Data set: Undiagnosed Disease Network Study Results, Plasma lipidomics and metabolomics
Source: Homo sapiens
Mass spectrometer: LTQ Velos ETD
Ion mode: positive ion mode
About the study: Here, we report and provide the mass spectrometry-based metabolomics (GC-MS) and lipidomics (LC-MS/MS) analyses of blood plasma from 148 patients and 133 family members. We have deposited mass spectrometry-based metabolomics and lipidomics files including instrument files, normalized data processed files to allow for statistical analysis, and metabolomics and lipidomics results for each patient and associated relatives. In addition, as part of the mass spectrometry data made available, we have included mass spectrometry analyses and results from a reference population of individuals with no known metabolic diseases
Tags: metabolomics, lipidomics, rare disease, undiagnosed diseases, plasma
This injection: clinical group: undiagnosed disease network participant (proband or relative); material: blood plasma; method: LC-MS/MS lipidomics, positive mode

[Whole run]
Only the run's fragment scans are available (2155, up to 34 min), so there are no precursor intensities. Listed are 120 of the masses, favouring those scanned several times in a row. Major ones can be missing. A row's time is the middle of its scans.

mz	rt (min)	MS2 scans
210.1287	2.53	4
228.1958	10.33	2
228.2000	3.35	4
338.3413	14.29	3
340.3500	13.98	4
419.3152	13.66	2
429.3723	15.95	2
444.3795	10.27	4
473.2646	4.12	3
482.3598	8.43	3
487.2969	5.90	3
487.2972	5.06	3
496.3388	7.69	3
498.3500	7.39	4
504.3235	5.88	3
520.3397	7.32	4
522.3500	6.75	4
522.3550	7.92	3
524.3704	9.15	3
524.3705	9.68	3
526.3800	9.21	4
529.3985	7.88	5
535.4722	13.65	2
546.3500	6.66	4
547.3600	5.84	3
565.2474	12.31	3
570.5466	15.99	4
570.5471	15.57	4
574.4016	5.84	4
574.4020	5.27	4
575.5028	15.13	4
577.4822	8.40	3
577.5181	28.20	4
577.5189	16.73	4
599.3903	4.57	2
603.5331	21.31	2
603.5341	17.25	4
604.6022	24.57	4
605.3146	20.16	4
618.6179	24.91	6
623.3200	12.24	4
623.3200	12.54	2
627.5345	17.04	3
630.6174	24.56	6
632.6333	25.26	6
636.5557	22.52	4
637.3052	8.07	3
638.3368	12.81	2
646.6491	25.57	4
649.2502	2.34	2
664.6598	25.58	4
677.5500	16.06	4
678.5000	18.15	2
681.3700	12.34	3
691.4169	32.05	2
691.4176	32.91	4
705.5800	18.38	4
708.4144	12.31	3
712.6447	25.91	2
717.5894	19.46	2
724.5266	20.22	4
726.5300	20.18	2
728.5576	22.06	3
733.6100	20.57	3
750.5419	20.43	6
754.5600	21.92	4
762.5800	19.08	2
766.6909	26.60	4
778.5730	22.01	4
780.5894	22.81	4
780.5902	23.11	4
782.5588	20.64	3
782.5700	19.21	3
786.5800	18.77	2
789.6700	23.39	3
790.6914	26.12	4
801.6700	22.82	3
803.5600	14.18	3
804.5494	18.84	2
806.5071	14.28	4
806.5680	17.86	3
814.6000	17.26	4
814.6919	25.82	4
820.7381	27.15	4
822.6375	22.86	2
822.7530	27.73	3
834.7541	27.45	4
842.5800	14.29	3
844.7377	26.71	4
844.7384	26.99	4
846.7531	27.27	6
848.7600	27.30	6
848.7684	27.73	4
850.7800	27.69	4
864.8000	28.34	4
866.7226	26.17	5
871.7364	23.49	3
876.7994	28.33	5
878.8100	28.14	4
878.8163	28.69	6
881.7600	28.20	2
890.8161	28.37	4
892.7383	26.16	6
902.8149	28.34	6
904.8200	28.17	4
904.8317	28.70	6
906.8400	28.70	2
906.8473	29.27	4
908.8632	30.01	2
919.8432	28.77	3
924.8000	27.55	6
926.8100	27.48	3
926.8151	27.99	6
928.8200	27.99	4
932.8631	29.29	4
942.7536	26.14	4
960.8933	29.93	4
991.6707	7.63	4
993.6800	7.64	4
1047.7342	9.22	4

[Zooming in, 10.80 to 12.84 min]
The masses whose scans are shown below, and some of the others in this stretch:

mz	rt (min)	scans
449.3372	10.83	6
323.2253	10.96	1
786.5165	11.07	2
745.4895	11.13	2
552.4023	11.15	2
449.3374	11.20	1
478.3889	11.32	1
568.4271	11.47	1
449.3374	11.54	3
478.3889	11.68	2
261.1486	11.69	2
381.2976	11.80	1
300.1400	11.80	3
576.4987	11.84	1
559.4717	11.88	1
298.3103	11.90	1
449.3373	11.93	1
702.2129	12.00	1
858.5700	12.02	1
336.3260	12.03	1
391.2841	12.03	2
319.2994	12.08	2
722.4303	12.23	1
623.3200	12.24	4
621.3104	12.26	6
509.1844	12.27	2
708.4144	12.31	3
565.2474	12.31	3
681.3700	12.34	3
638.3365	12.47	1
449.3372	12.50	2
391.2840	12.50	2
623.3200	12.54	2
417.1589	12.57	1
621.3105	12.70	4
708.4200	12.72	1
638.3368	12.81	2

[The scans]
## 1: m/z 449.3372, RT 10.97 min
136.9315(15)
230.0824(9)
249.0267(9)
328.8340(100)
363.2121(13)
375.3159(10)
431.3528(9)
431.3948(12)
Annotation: Tentative composition C26H45N2O4+. This scan alone may not settle the call.

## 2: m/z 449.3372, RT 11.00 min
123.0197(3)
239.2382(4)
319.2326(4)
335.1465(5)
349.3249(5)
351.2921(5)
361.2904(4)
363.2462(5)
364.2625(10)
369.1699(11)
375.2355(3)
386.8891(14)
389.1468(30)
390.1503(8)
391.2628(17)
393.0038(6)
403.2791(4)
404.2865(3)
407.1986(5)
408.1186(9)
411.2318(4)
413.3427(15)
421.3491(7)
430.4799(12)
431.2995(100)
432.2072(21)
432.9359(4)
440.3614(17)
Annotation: Tentative composition C26H45N2O4+. This scan alone may not settle the call.

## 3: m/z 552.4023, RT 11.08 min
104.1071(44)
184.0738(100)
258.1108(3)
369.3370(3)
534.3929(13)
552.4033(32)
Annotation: Lipid: LPC 20:0 (C28H58NO7P, [M+H]+). Branching and the place of the chain on the backbone are not determined.
Fragment ions:
  104.1071 = C5H14NO+
  184.0738 = C5H15NO4P+
  534.3929 = C28H57NO6P+
  552.4033 = C28H59NO7P+ (precursor)

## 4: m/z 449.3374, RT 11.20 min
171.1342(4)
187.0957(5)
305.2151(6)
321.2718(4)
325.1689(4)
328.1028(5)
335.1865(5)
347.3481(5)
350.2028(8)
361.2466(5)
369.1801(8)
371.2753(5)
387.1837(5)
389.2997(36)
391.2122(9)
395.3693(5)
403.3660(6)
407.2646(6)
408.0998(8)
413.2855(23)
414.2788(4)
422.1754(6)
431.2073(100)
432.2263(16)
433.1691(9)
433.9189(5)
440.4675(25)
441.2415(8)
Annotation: Tentative composition C26H45N2O4+. This scan alone may not settle the call. Some main peaks are unassigned, so the spectrum may be mixed.

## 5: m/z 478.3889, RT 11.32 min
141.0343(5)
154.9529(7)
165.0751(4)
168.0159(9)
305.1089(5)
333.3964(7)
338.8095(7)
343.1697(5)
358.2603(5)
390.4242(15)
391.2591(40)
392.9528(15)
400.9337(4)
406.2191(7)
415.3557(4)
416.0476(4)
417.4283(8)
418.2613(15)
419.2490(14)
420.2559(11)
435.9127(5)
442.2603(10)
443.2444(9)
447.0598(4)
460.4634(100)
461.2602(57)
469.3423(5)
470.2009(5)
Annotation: Tentative composition C29H52NO4+. This scan alone may not settle the call. Some main peaks are unassigned, so the spectrum may be mixed.

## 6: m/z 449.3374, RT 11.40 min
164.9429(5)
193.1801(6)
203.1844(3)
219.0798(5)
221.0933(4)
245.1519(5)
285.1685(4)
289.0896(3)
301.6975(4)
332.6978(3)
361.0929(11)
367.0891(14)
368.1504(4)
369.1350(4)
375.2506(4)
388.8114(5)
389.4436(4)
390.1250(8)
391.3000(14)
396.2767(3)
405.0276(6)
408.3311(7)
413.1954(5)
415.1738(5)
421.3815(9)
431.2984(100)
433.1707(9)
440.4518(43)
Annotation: Tentative composition C26H45N2O4+. This scan alone may not settle the call. Some main peaks are unassigned, so the spectrum may be mixed.

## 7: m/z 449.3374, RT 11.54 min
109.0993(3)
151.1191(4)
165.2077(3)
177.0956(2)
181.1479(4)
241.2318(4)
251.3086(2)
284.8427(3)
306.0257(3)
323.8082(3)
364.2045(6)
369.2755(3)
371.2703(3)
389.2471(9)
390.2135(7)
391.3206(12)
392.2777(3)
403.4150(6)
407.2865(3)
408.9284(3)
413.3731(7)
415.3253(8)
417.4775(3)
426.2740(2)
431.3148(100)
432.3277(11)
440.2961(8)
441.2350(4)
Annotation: Tentative composition C26H45N2O4+. This scan alone may not settle the call. Some main peaks are unassigned, so the spectrum may be mixed.

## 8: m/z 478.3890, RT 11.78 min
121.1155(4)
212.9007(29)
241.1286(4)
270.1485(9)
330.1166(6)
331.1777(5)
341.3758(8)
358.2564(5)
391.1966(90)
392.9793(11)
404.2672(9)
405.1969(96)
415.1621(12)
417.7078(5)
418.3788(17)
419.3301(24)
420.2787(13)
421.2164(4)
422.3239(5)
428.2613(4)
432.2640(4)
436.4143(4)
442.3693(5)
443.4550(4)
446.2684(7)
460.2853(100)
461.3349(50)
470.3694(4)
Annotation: Tentative composition C29H52NO4+. This scan alone may not settle the call. Some main peaks are unassigned, so the spectrum may be mixed.

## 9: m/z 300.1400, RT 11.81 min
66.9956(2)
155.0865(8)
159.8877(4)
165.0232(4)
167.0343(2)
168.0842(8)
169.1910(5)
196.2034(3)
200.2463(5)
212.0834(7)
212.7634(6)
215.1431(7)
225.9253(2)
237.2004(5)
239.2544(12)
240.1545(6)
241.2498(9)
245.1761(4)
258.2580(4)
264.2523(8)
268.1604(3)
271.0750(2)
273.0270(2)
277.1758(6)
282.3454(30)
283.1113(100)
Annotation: Tentative composition C10H18N7O4+. This scan alone may not settle the call.

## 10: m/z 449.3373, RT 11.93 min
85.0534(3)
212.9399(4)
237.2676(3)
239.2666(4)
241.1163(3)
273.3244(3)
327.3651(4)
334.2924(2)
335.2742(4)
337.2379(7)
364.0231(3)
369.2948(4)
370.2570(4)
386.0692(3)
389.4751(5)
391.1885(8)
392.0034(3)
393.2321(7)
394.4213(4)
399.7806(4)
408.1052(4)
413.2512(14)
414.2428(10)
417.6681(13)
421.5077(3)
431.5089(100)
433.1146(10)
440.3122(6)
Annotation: Tentative composition C26H45N2O4+. This scan alone may not settle the call. Some main peaks are unassigned, so the spectrum may be mixed.

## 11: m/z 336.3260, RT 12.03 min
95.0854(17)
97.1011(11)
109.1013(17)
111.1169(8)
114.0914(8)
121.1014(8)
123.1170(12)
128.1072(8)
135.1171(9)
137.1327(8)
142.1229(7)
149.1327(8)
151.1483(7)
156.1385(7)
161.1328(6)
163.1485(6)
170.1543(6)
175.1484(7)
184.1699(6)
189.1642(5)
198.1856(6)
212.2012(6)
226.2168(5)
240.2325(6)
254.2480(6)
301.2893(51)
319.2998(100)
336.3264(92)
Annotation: Ion formula C22H42NO+; adduct and structure open.
Fragment ions:
  95.0854 = C7H11+
  97.1011 = C7H13+
  109.1013 = C8H13+
  111.1169 = C8H15+
  114.0914 = C6H12NO+
  121.1014 = C9H13+
  123.1170 = C9H15+
  128.1072 = C7H14NO+
  135.1171 = C10H15+
  137.1327 = C10H17+
  142.1229 = C8H16NO+
  149.1327 = C11H17+
  151.1483 = C11H19+
  156.1385 = C9H18NO+
  161.1328 = C12H17+
  163.1485 = C12H19+
  170.1543 = C10H20NO+
  175.1484 = C13H19+
  184.1699 = C11H22NO+
  198.1856 = C12H24NO+
  212.2012 = C13H26NO+
  226.2168 = C14H28NO+
  240.2325 = C15H30NO+
  254.2480 = C16H32NO+
  301.2893 = C22H37+
  319.2998 = C22H39O+
  336.3264 = C22H42NO+ (precursor)

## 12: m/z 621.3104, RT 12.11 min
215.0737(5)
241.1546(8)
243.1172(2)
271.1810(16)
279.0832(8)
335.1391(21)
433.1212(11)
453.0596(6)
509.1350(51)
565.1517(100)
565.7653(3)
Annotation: Ion formula C33H51O7P2+; adduct and structure open. This scan alone may not settle the call. Some main peaks are unassigned, so the spectrum may be mixed.

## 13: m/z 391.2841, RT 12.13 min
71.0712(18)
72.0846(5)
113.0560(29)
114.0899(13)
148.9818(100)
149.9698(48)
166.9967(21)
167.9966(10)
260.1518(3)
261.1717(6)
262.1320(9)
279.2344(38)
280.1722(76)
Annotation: Tentative composition C24H39O4+. This scan alone may not settle the call. Some main peaks are unassigned, so the spectrum may be mixed.

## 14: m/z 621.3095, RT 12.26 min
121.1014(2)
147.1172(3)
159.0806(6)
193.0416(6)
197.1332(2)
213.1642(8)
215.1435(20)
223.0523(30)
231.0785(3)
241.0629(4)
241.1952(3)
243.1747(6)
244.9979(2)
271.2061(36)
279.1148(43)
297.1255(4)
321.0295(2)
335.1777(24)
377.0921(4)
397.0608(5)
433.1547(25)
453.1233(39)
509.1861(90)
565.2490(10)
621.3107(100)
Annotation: Ion C33H51O7P2+, likely [M+H]+ of C33H50O7P2; structure open. Class: Benzene and substituted derivatives.
Fragment ions:
  159.0806 = C11H11O+
  213.1642 = C16H21+
  215.1435 = C15H19O+
  223.0523 = C11H12O3P+
  241.0629 = C11H14O4P+
  243.1747 = C17H23O+
  271.2061 = C19H27O+
  279.1148 = C15H20O3P+
  297.1255 = C15H22O4P+
  335.1777 = C19H28O3P+
  377.0921 = C15H23O7P2+
  397.0608 = C17H19O7P2+
  433.1547 = C19H31O7P2+
  453.1233 = C21H27O7P2+
  509.1861 = C25H35O7P2+
  565.2490 = C29H43O7P2+
  621.3107 = C33H51O7P2+ (precursor)

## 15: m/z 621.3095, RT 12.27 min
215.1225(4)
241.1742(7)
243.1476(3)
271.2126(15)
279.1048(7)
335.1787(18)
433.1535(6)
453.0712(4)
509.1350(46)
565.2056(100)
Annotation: Ion formula C33H51O7P2+; adduct and structure open. This scan alone may not settle the call. Some main peaks are unassigned, so the spectrum may be mixed.

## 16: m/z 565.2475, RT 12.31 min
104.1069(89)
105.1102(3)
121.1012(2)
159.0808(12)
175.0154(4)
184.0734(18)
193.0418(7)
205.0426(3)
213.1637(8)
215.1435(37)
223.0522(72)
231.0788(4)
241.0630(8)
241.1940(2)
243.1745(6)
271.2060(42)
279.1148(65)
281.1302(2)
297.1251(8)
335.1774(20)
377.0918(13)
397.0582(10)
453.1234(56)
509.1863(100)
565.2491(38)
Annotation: Precursor loses C4H8 to 509.1863. Low-mass fragments fit 104.1069 C5H14NO+. Possible markers: 104.1069 (choline).

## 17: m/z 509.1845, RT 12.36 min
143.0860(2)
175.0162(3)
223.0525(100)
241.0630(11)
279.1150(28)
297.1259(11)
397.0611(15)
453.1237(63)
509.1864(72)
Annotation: Likely metal adduct ion.

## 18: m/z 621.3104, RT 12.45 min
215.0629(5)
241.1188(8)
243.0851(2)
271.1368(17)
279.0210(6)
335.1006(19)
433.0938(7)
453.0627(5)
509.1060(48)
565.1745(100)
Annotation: Ion formula C33H51O7P2+; adduct and structure open. This scan alone may not settle the call. Some main peaks are unassigned, so the spectrum may be mixed.

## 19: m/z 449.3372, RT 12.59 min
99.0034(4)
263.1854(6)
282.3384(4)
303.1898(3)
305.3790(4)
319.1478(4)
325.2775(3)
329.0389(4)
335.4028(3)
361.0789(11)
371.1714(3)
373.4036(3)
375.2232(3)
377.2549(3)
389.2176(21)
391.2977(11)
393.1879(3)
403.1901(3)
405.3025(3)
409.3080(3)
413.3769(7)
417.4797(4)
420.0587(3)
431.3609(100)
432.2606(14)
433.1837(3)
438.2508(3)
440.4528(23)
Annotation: Tentative composition C26H45N2O4+. This scan alone may not settle the call. Some main peaks are unassigned, so the spectrum may be mixed.

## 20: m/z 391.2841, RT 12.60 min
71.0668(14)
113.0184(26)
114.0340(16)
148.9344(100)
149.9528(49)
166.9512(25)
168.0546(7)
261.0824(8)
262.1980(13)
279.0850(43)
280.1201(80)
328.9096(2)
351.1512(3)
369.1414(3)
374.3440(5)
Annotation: Tentative composition C24H39O4+. This scan alone may not settle the call. Some main peaks are unassigned, so the spectrum may be mixed.

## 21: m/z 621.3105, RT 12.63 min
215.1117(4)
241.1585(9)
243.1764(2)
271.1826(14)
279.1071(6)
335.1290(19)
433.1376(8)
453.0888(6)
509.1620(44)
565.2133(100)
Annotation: Ion formula C33H51O7P2+; adduct and structure open. This scan alone may not settle the call. Some main peaks are unassigned, so the spectrum may be mixed.

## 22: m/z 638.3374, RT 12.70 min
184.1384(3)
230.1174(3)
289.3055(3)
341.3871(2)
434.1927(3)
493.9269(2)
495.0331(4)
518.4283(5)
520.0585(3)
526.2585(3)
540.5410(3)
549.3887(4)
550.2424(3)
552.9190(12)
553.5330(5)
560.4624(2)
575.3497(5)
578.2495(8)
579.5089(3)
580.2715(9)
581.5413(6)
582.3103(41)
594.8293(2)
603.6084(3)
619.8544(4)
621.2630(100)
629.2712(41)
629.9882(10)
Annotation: Tentative composition C33H54NO7P2+. Another ion of the same compound would help confirm this. Some main peaks are unassigned, so the spectrum may be mixed.

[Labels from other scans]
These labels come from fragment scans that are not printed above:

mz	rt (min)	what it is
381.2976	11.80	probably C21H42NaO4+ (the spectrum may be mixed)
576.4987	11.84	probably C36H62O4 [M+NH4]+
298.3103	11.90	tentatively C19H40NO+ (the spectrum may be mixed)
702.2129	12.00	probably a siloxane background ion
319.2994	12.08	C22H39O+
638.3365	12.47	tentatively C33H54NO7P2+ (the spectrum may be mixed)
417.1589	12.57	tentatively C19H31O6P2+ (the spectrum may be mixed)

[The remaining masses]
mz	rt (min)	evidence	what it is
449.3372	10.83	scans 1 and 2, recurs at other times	tentatively C26H45N2O4+ (perhaps background, or a peak's tail)
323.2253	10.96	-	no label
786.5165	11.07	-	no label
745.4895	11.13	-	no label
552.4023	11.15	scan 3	LPC 20:0, C28H58NO7P [M+H]+
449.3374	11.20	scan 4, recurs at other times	tentatively C26H45N2O4+ (the spectrum may be mixed) (perhaps background, or a peak's tail)
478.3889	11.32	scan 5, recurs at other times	tentatively C29H52NO4+ (the spectrum may be mixed) (perhaps background, or a peak's tail)
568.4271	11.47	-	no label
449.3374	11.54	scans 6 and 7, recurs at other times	tentatively C26H45N2O4+ (the spectrum may be mixed) (perhaps background, or a peak's tail)
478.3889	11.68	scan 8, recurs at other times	tentatively C29H52NO4+ (the spectrum may be mixed) (perhaps background, or a peak's tail)
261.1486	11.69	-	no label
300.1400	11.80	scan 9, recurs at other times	tentatively C10H18N7O4+ (perhaps background, or a peak's tail)
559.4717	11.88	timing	probably [M+H]+ of the molecule that gives 576.4987 (C36H62O4)
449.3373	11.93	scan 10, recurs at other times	tentatively C26H45N2O4+ (the spectrum may be mixed) (perhaps background, or a peak's tail)
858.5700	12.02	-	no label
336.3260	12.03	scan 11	C22H42NO+
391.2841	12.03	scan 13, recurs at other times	tentatively C24H39O4+ (the spectrum may be mixed) (perhaps background, or a peak's tail)
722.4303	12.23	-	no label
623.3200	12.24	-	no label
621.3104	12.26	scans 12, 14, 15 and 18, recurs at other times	probably C33H50O7P2 [M+H]+ (perhaps background, or a peak's tail)
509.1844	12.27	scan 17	probably a metal adduct ion
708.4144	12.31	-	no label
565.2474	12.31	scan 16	no label
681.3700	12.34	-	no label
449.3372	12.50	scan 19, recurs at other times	tentatively C26H45N2O4+ (the spectrum may be mixed) (perhaps background, or a peak's tail)
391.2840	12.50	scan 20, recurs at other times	tentatively C24H39O4+ (the spectrum may be mixed) (perhaps background, or a peak's tail)
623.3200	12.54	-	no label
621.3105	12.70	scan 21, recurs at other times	probably C33H51O7P2+ (the spectrum may be mixed) (perhaps background, or a peak's tail)
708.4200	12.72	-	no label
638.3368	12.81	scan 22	tentatively C33H54NO7P2+ (the spectrum may be mixed)

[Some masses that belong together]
- At 11.84 min, 2 masses probably come from one molecule, C36H62O4: 576.4987 [M+NH4]+ and 559.4717 [M+H]+.